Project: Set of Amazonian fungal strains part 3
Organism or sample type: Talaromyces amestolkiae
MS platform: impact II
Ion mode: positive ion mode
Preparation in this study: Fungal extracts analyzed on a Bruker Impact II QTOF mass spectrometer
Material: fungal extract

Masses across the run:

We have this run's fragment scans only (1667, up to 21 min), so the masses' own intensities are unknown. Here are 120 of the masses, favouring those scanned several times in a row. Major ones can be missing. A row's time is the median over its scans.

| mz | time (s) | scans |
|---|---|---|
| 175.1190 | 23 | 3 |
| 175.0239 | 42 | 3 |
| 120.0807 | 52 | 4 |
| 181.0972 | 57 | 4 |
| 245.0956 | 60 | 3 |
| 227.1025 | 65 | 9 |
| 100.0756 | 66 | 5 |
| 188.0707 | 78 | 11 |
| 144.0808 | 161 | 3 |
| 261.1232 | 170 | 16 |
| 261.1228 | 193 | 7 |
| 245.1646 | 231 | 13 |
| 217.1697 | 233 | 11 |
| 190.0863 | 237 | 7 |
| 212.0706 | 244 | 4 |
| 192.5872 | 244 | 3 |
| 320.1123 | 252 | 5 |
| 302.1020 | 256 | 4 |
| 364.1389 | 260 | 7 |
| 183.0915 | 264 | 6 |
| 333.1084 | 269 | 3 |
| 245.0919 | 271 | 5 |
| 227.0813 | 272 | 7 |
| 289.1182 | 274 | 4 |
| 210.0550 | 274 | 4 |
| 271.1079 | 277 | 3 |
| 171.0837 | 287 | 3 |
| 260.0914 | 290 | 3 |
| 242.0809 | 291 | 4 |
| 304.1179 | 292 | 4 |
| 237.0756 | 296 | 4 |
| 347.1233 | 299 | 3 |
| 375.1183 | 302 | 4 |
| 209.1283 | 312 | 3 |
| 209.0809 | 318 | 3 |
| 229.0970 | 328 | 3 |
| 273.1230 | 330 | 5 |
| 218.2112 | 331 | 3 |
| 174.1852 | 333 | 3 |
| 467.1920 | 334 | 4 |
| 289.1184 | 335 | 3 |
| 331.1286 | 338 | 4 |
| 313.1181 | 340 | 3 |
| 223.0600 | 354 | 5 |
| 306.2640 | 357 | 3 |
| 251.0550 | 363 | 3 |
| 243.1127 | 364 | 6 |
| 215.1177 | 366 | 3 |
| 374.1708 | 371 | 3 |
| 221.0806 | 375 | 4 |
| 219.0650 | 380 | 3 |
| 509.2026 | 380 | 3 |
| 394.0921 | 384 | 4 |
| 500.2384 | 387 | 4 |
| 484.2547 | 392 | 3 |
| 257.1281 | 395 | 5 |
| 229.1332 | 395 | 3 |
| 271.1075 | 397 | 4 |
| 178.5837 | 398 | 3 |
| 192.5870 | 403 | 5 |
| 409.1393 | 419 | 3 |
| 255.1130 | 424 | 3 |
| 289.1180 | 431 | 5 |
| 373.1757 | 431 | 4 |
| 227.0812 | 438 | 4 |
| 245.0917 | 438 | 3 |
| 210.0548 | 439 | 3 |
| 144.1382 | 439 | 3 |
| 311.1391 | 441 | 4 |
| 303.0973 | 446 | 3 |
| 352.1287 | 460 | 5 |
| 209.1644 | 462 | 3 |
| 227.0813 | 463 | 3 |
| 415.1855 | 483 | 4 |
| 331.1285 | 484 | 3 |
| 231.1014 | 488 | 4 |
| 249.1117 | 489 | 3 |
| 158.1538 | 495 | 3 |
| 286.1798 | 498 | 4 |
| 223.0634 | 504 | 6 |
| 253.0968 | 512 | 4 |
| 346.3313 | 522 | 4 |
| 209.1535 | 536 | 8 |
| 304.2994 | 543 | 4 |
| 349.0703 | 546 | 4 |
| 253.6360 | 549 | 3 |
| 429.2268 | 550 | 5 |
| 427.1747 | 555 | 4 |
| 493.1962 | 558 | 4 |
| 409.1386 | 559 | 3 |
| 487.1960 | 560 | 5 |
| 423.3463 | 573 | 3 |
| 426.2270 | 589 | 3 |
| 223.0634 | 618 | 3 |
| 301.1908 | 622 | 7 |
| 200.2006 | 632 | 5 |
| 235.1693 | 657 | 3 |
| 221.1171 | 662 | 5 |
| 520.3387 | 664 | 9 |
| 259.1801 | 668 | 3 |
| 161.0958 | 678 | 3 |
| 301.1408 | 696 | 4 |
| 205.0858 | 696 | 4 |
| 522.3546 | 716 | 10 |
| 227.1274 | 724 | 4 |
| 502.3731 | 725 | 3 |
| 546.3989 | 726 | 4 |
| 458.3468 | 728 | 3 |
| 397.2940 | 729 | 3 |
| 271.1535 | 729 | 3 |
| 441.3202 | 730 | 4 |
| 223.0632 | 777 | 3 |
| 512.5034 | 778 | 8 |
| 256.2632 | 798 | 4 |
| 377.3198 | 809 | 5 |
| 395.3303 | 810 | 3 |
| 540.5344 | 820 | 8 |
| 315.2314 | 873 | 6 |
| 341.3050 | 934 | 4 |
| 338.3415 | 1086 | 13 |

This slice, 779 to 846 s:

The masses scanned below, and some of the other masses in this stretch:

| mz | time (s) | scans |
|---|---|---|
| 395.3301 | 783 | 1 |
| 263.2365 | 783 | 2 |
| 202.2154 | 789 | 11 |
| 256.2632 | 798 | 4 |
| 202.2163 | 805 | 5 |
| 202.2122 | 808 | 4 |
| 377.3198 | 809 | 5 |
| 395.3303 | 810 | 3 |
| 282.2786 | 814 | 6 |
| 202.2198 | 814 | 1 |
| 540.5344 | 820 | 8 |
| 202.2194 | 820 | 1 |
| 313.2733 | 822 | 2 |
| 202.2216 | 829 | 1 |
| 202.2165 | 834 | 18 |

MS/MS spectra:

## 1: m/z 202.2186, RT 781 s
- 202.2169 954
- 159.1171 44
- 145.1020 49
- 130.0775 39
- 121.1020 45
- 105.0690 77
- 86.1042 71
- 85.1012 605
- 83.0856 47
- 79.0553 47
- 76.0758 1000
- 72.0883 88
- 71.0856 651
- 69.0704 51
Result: Likely formula C12H27NO ([M+H]+, ion C12H28NO+).
Peak assignments: 69.0704 = C5H9+; 71.0856 = C5H11+; 76.0758 = C3H10NO+; 83.0856 = C6H11+; 85.1012 = C6H13+; 202.2169 = precursor

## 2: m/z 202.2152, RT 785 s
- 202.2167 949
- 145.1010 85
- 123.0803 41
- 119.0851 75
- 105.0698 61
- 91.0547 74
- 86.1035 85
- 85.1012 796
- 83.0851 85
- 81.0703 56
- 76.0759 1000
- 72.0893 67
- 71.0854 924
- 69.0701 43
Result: Likely formula C12H27NO ([M+H]+, ion C12H28NO+).
Peak assignments: 69.0701 = C5H9+; 71.0854 = C5H11+; 76.0759 = C3H10NO+; 81.0703 = C6H9+; 83.0851 = C6H11+; 85.1012 = C6H13+; 202.2167 = precursor

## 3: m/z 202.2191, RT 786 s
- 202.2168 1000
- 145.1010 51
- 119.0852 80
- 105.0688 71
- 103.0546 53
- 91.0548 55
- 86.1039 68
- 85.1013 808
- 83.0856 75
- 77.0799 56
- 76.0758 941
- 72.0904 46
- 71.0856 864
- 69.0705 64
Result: Likely formula C12H27NO ([M+H]+, ion C12H28NO+).
Peak assignments: 69.0705 = C5H9+; 71.0856 = C5H11+; 76.0758 = C3H10NO+; 83.0856 = C6H11+; 85.1013 = C6H13+; 202.2168 = precursor

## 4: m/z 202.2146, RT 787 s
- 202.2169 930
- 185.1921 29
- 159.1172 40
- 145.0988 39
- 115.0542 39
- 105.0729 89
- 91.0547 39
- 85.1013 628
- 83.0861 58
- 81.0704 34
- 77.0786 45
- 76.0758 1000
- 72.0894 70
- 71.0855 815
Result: Likely formula C12H27NO ([M+H]+, ion C12H28NO+).
Peak assignments: 71.0855 = C5H11+; 76.0758 = C3H10NO+; 83.0861 = C6H11+; 85.1013 = C6H13+; 202.2169 = precursor

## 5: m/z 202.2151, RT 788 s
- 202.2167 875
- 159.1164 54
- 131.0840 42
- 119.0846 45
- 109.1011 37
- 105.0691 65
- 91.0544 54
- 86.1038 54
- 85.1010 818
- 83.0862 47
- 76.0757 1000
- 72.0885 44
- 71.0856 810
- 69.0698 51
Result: Likely formula C12H27NO ([M+H]+, ion C12H28NO+).
Peak assignments: 69.0698 = C5H9+; 71.0856 = C5H11+; 76.0757 = C3H10NO+; 83.0862 = C6H11+; 85.1010 = C6H13+; 202.2167 = precursor

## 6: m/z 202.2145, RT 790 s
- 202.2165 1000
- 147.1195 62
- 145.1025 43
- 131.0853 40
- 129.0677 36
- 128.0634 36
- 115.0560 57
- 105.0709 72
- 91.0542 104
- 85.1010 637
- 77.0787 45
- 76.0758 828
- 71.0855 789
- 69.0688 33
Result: Likely formula C12H27NO ([M+H]+, ion C12H28NO+).
Peak assignments: 71.0855 = C5H11+; 76.0758 = C3H10NO+; 85.1010 = C6H13+; 202.2165 = precursor

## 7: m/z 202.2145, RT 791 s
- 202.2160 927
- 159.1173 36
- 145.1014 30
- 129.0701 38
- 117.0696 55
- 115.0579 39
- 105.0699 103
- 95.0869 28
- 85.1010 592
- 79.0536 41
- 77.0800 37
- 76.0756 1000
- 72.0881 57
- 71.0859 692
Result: Likely formula C12H27NO ([M+H]+, ion C12H28NO+).
Peak assignments: 71.0859 = C5H11+; 76.0756 = C3H10NO+; 85.1010 = C6H13+; 202.2160 = precursor

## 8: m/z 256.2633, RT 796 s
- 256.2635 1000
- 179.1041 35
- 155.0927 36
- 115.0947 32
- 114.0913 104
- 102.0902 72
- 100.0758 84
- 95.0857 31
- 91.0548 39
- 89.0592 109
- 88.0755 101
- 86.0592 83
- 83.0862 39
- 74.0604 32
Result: Tentative composition C16H34NO+.

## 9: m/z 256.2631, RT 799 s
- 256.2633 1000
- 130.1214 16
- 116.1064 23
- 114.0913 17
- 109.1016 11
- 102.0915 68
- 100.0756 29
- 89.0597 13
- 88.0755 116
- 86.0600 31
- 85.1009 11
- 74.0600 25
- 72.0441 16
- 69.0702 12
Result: C16H33NO, [M+H]+: Palmitamide or an isomer (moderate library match). CCCCCCCCCCCCCCCC(N)=O Shorthand FA 16:0 amide. Chain, branch and double-bond positions are not determined. (Fatty Acyls).
Peak assignments: 69.0702 = C5H9+; 74.0600 = C3H8NO+; 85.1009 = C6H13+; 86.0600 = C4H8NO+; 88.0755 = C4H10NO+; 100.0756 = C5H10NO+; 102.0915 = C5H12NO+; 109.1016 = C8H13+; 116.1064 = C6H14NO+; 256.2633 = precursor

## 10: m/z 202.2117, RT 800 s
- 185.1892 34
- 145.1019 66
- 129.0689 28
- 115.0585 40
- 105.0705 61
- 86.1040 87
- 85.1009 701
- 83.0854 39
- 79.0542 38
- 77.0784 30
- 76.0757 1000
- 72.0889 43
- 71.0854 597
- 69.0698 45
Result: No annotation.

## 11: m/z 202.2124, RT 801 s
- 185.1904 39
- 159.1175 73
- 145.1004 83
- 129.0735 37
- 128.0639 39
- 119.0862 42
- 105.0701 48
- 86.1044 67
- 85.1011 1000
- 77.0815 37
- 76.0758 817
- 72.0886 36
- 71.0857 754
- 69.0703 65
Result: Not annotated.

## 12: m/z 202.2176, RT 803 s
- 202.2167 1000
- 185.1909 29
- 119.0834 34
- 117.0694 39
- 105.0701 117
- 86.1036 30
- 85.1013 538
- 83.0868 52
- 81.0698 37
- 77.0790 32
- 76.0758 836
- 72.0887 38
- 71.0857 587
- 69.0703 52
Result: Likely formula C12H27NO ([M+H]+, ion C12H28NO+).
Peak assignments: 69.0703 = C5H9+; 71.0857 = C5H11+; 76.0758 = C3H10NO+; 81.0698 = C6H9+; 85.1013 = C6H13+; 202.2167 = precursor

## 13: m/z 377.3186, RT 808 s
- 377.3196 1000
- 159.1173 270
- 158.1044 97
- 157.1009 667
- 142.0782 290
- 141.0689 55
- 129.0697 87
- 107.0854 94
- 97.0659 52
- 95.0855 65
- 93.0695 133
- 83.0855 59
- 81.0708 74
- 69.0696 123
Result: Ion formula C28H41+; adduct and structure open.
Peak assignments: 69.0696 = C5H9+; 81.0708 = C6H9+; 83.0855 = C6H11+; 93.0695 = C7H9+; 95.0855 = C7H11+; 107.0854 = C8H11+; 129.0697 = C10H9+; 142.0782 = C11H10+•; 157.1009 = C12H13+; 159.1173 = C12H15+; 377.3196 = precursor

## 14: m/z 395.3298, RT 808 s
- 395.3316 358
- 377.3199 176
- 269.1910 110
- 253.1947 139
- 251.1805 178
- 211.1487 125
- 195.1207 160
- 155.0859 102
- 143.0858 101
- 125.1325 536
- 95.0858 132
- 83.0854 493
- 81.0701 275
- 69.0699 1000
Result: Likely formula C28H42O ([M+H]+, ion C28H43O+). Class: Steroids and steroid derivatives.
Possible structures (probability): CC(C)C(C)C=CC(C)C1CC=C2C3=C(CCC21C)C1(C)CCC(O)CC1=CC3 as [M+H]+ 0.34; Cerevisterol, CC(C)C(C)C=CC(C)C1CCC2C3=CC(O)C4(O)CC(O)CCC4(C)C3CCC21C as [M+H-2H2O]+ 0.14; other 0.52
Peak assignments: 69.0699 = C5H9+; 81.0701 = C6H9+; 83.0854 = C6H11+; 95.0858 = C7H11+; 125.1325 = C9H17+; 143.0858 = C11H11+; 155.0859 = C12H11+; 211.1487 = C16H19+; 251.1805 = C19H23+; 253.1947 = C19H25+; 269.1910 = C19H25O+; 377.3199 = C28H41+ (H2O lost); 395.3316 = precursor

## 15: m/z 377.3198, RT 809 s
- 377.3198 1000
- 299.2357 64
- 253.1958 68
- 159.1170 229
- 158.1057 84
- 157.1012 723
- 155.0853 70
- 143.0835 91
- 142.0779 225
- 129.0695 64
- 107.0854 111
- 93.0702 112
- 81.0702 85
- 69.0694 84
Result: Elutes with scan 14, and the two masses fit one molecule, C28H42O, as [M+H]+ there and [M+H-H2O]+ here. The ion is then C28H41+.
Peak assignments: 69.0694 = C5H9+; 81.0702 = C6H9+; 93.0702 = C7H9+; 107.0854 = C8H11+; 129.0695 = C10H9+; 142.0779 = C11H10+•; 155.0853 = C12H11+; 157.1012 = C12H13+; 159.1170 = C12H15+; 253.1958 = C19H25+; 377.3198 = precursor

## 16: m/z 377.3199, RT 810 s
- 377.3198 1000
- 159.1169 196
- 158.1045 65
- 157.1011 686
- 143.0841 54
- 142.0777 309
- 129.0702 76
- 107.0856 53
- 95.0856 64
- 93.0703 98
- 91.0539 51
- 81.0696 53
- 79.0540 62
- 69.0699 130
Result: Elutes with scan 14, and together they fit one molecule, C28H42O, as [M+H]+ there and [M+H-H2O]+ here. So this ion is probably C28H41+.
Peak assignments: 69.0699 = C5H9+; 79.0540 = C6H7+; 81.0696 = C6H9+; 91.0539 = C7H7+; 93.0703 = C7H9+; 95.0856 = C7H11+; 107.0856 = C8H11+; 129.0702 = C10H9+; 142.0777 = C11H10+•; 157.1011 = C12H13+; 159.1169 = C12H15+; 377.3198 = precursor

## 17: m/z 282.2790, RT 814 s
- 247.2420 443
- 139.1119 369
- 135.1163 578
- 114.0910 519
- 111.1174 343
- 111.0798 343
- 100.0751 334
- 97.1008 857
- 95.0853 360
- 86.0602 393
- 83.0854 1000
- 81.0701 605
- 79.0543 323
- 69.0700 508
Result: Tentatively the lipid FA 18:1 amide (C18H35NO, [M+H]+).
Peak assignments: 69.0700 = C5H9+; 79.0543 = C6H7+; 81.0701 = C6H9+; 83.0854 = C6H11+; 86.0602 = C4H8NO+; 95.0853 = C7H11+; 97.1008 = C7H13+; 100.0751 = C5H10NO+; 111.0798 = C7H11O+; 111.1174 = C8H15+; 114.0910 = C6H12NO+; 135.1163 = C10H15+; 139.1119 = C9H15O+; 247.2420 = C18H31+ (H2O + NH3 lost)

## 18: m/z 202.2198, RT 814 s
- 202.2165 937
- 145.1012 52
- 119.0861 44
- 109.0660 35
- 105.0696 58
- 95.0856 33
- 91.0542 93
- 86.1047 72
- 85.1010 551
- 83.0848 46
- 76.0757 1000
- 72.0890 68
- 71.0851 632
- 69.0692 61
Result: No annotation.

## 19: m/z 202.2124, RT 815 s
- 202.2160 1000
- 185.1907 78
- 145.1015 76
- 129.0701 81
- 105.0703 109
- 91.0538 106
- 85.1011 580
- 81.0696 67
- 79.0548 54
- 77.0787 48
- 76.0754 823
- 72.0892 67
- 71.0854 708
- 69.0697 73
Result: No confident match or formula.

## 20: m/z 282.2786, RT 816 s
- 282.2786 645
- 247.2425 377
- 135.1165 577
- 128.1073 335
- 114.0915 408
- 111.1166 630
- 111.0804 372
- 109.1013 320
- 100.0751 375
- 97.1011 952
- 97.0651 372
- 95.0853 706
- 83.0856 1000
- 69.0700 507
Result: Likely formula C18H35NO ([M+H]+, ion C18H36NO+). Class: Fatty Acyls.
Peak assignments: 69.0700 = C5H9+; 83.0856 = C6H11+; 95.0853 = C7H11+; 97.0651 = C6H9O+; 97.1011 = C7H13+; 100.0751 = C5H10NO+; 109.1013 = C8H13+; 111.0804 = C7H11O+; 111.1166 = C8H15+; 114.0915 = C6H12NO+; 128.1073 = C7H14NO+; 135.1165 = C10H15+; 247.2425 = C18H31+ (H2O + NH3 lost); 282.2786 = precursor

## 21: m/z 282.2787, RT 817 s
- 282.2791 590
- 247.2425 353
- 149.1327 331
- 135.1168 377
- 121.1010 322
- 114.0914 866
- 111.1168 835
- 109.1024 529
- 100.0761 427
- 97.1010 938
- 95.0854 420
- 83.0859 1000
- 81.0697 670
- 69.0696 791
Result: Tentatively the lipid FA 18:1 amide (C18H35NO, [M+H]+).
Peak assignments: 69.0696 = C5H9+; 81.0697 = C6H9+; 83.0859 = C6H11+; 95.0854 = C7H11+; 97.1010 = C7H13+; 100.0761 = C5H10NO+; 111.1168 = C8H15+; 114.0914 = C6H12NO+; 121.1010 = C9H13+; 135.1168 = C10H15+; 149.1327 = C11H17+; 247.2425 = C18H31+ (H2O + NH3 lost); 282.2791 = precursor

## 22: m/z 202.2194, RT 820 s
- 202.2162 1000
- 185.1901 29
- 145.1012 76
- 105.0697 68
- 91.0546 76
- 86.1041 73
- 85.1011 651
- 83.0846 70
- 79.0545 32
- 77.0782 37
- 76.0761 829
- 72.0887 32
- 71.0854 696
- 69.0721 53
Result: No confident match or formula.

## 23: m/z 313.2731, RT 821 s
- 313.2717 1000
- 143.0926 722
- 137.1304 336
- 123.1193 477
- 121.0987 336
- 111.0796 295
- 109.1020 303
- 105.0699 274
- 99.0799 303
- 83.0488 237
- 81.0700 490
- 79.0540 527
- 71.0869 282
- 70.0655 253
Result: Small ions: 109.1020 C8H13+, 105.0699 C8H9+, 81.0700 C6H9+, 79.0540 C6H7+, 70.0655 C4H8N+. Possible markers: 70.0655 (proline immonium).

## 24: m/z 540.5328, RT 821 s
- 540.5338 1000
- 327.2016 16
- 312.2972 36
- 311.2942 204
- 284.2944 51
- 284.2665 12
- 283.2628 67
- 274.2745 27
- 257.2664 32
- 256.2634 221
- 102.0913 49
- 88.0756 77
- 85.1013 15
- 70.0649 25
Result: Ion formula C34H70NO3+; adduct and structure open. Class: Fatty Acyls.
Peak assignments: 70.0649 = C4H8N+; 85.1013 = C6H13+; 88.0756 = C4H10NO+; 102.0913 = C5H12NO+; 256.2634 = C16H34NO+; 274.2745 = C16H36NO2+; 283.2628 = C18H35O2+; 284.2944 = C18H38NO+; 311.2942 = C20H39O2+; 540.5338 = precursor

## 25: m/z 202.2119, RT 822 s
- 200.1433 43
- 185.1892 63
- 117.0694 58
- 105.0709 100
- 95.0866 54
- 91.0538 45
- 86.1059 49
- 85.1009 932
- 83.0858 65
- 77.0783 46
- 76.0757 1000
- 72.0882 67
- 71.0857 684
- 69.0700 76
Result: No annotation.

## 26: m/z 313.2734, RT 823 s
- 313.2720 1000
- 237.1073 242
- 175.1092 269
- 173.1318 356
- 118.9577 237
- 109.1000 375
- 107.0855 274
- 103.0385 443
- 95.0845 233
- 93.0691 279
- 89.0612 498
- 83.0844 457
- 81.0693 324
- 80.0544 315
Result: Tentative composition C19H37O3+.

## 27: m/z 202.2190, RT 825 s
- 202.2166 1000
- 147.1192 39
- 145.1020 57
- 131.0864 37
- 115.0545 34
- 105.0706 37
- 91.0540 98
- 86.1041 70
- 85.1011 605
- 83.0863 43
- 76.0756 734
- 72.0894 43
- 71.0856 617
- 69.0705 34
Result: Likely formula C12H27NO ([M+H]+, ion C12H28NO+).
Peak assignments: 69.0705 = C5H9+; 71.0856 = C5H11+; 76.0756 = C3H10NO+; 83.0863 = C6H11+; 85.1011 = C6H13+; 202.2166 = precursor

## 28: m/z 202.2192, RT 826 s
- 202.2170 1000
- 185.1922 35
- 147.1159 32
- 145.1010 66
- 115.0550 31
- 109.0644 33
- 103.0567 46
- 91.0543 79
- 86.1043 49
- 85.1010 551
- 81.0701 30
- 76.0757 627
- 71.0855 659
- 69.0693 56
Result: No annotation.

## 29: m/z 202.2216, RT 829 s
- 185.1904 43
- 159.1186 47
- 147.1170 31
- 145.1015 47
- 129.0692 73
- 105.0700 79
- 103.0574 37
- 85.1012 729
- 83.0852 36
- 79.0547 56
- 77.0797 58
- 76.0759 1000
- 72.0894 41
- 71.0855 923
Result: Unassigned.

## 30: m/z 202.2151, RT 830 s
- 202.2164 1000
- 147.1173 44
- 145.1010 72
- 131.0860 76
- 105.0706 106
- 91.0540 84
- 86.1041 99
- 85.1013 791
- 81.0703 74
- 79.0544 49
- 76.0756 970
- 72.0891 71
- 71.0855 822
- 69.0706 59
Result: Likely formula C12H27NO ([M+H]+, ion C12H28NO+).
Peak assignments: 69.0706 = C5H9+; 71.0855 = C5H11+; 76.0756 = C3H10NO+; 81.0703 = C6H9+; 85.1013 = C6H13+; 202.2164 = precursor

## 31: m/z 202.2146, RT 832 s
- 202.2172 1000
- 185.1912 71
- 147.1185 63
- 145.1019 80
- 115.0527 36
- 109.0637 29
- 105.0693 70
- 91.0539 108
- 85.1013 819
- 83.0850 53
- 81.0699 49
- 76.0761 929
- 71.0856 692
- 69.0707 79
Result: Likely formula C12H27NO ([M+H]+, ion C12H28NO+).
Peak assignments: 69.0707 = C5H9+; 71.0856 = C5H11+; 76.0761 = C3H10NO+; 81.0699 = C6H9+; 83.0850 = C6H11+; 85.1013 = C6H13+; 202.2172 = precursor

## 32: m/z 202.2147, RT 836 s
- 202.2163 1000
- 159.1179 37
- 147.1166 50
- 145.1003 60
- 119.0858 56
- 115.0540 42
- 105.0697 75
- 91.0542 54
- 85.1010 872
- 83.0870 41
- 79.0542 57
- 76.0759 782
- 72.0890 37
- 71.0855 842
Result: Likely formula C12H27NO ([M+H]+, ion C12H28NO+).
Peak assignments: 71.0855 = C5H11+; 76.0759 = C3H10NO+; 85.1010 = C6H13+; 202.2163 = precursor

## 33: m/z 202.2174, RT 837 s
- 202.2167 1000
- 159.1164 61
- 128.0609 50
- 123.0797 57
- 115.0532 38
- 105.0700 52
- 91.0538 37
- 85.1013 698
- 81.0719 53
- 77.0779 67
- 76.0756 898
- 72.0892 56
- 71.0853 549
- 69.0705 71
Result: Likely formula C12H27NO ([M+H]+, ion C12H28NO+).
Peak assignments: 69.0705 = C5H9+; 71.0853 = C5H11+; 76.0756 = C3H10NO+; 85.1013 = C6H13+; 202.2167 = precursor

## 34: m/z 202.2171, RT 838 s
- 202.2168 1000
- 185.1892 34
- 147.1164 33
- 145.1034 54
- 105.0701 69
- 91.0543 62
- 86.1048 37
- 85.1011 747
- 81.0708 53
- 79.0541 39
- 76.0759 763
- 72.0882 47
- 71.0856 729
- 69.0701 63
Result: Likely formula C12H27NO ([M+H]+, ion C12H28NO+).
Peak assignments: 69.0701 = C5H9+; 71.0856 = C5H11+; 76.0759 = C3H10NO+; 81.0708 = C6H9+; 85.1011 = C6H13+; 185.1892 = C12H25O+ (NH3 lost); 202.2168 = precursor

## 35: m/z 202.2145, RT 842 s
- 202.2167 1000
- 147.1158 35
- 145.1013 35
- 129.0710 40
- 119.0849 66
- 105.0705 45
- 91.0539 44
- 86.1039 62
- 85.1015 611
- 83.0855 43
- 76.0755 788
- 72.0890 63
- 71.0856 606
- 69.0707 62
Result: Likely formula C12H27NO ([M+H]+, ion C12H28NO+).
Peak assignments: 69.0707 = C5H9+; 71.0856 = C5H11+; 76.0755 = C3H10NO+; 83.0855 = C6H11+; 85.1015 = C6H13+; 202.2167 = precursor

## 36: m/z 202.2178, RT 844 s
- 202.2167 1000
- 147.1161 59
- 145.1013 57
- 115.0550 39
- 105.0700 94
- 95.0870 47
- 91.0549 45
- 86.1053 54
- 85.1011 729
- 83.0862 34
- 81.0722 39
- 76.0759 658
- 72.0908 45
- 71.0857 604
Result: Likely formula C12H27NO ([M+H]+, ion C12H28NO+).
Peak assignments: 71.0857 = C5H11+; 76.0759 = C3H10NO+; 83.0862 = C6H11+; 85.1011 = C6H13+; 202.2167 = precursor

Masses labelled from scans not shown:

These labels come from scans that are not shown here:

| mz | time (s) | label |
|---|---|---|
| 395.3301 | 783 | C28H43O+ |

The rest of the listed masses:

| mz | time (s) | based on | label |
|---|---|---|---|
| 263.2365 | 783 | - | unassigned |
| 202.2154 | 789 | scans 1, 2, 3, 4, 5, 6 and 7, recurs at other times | probably C12H27NO [M+H]+ (perhaps background, or a peak's tail) |
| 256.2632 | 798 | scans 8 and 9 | tentatively Palmitamide or an isomer, C16H33NO [M+H]+, usually a lab contaminant |
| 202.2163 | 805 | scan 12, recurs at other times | probably C12H27NO [M+H]+ (perhaps background, or a peak's tail) |
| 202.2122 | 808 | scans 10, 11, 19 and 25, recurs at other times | unassigned (perhaps background, or a peak's tail) |
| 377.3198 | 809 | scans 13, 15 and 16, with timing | probably [M+H-H2O]+ of the molecule that gives 395.3303 (C28H42O) |
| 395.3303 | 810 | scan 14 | probably C28H42O [M+H]+ |
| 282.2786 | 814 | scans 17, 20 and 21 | tentatively FA 18:1 amide, C18H35NO [M+H]+, usually a lab contaminant |
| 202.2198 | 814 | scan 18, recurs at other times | unassigned (perhaps background, or a peak's tail) |
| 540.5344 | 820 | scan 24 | C34H70NO3+ |
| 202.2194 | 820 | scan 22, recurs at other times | unassigned (perhaps background, or a peak's tail) |
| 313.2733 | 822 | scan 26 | tentatively C19H37O3+ |
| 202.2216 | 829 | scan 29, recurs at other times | unassigned (perhaps background, or a peak's tail) |
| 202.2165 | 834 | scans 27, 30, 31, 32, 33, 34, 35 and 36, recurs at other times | probably C12H27NO [M+H]+ (perhaps background, or a peak's tail) |

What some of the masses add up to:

- At 810 s, 2 masses probably come from one molecule, C28H42O: 395.3303 [M+H]+ and 377.3198 [M+H-H2O]+.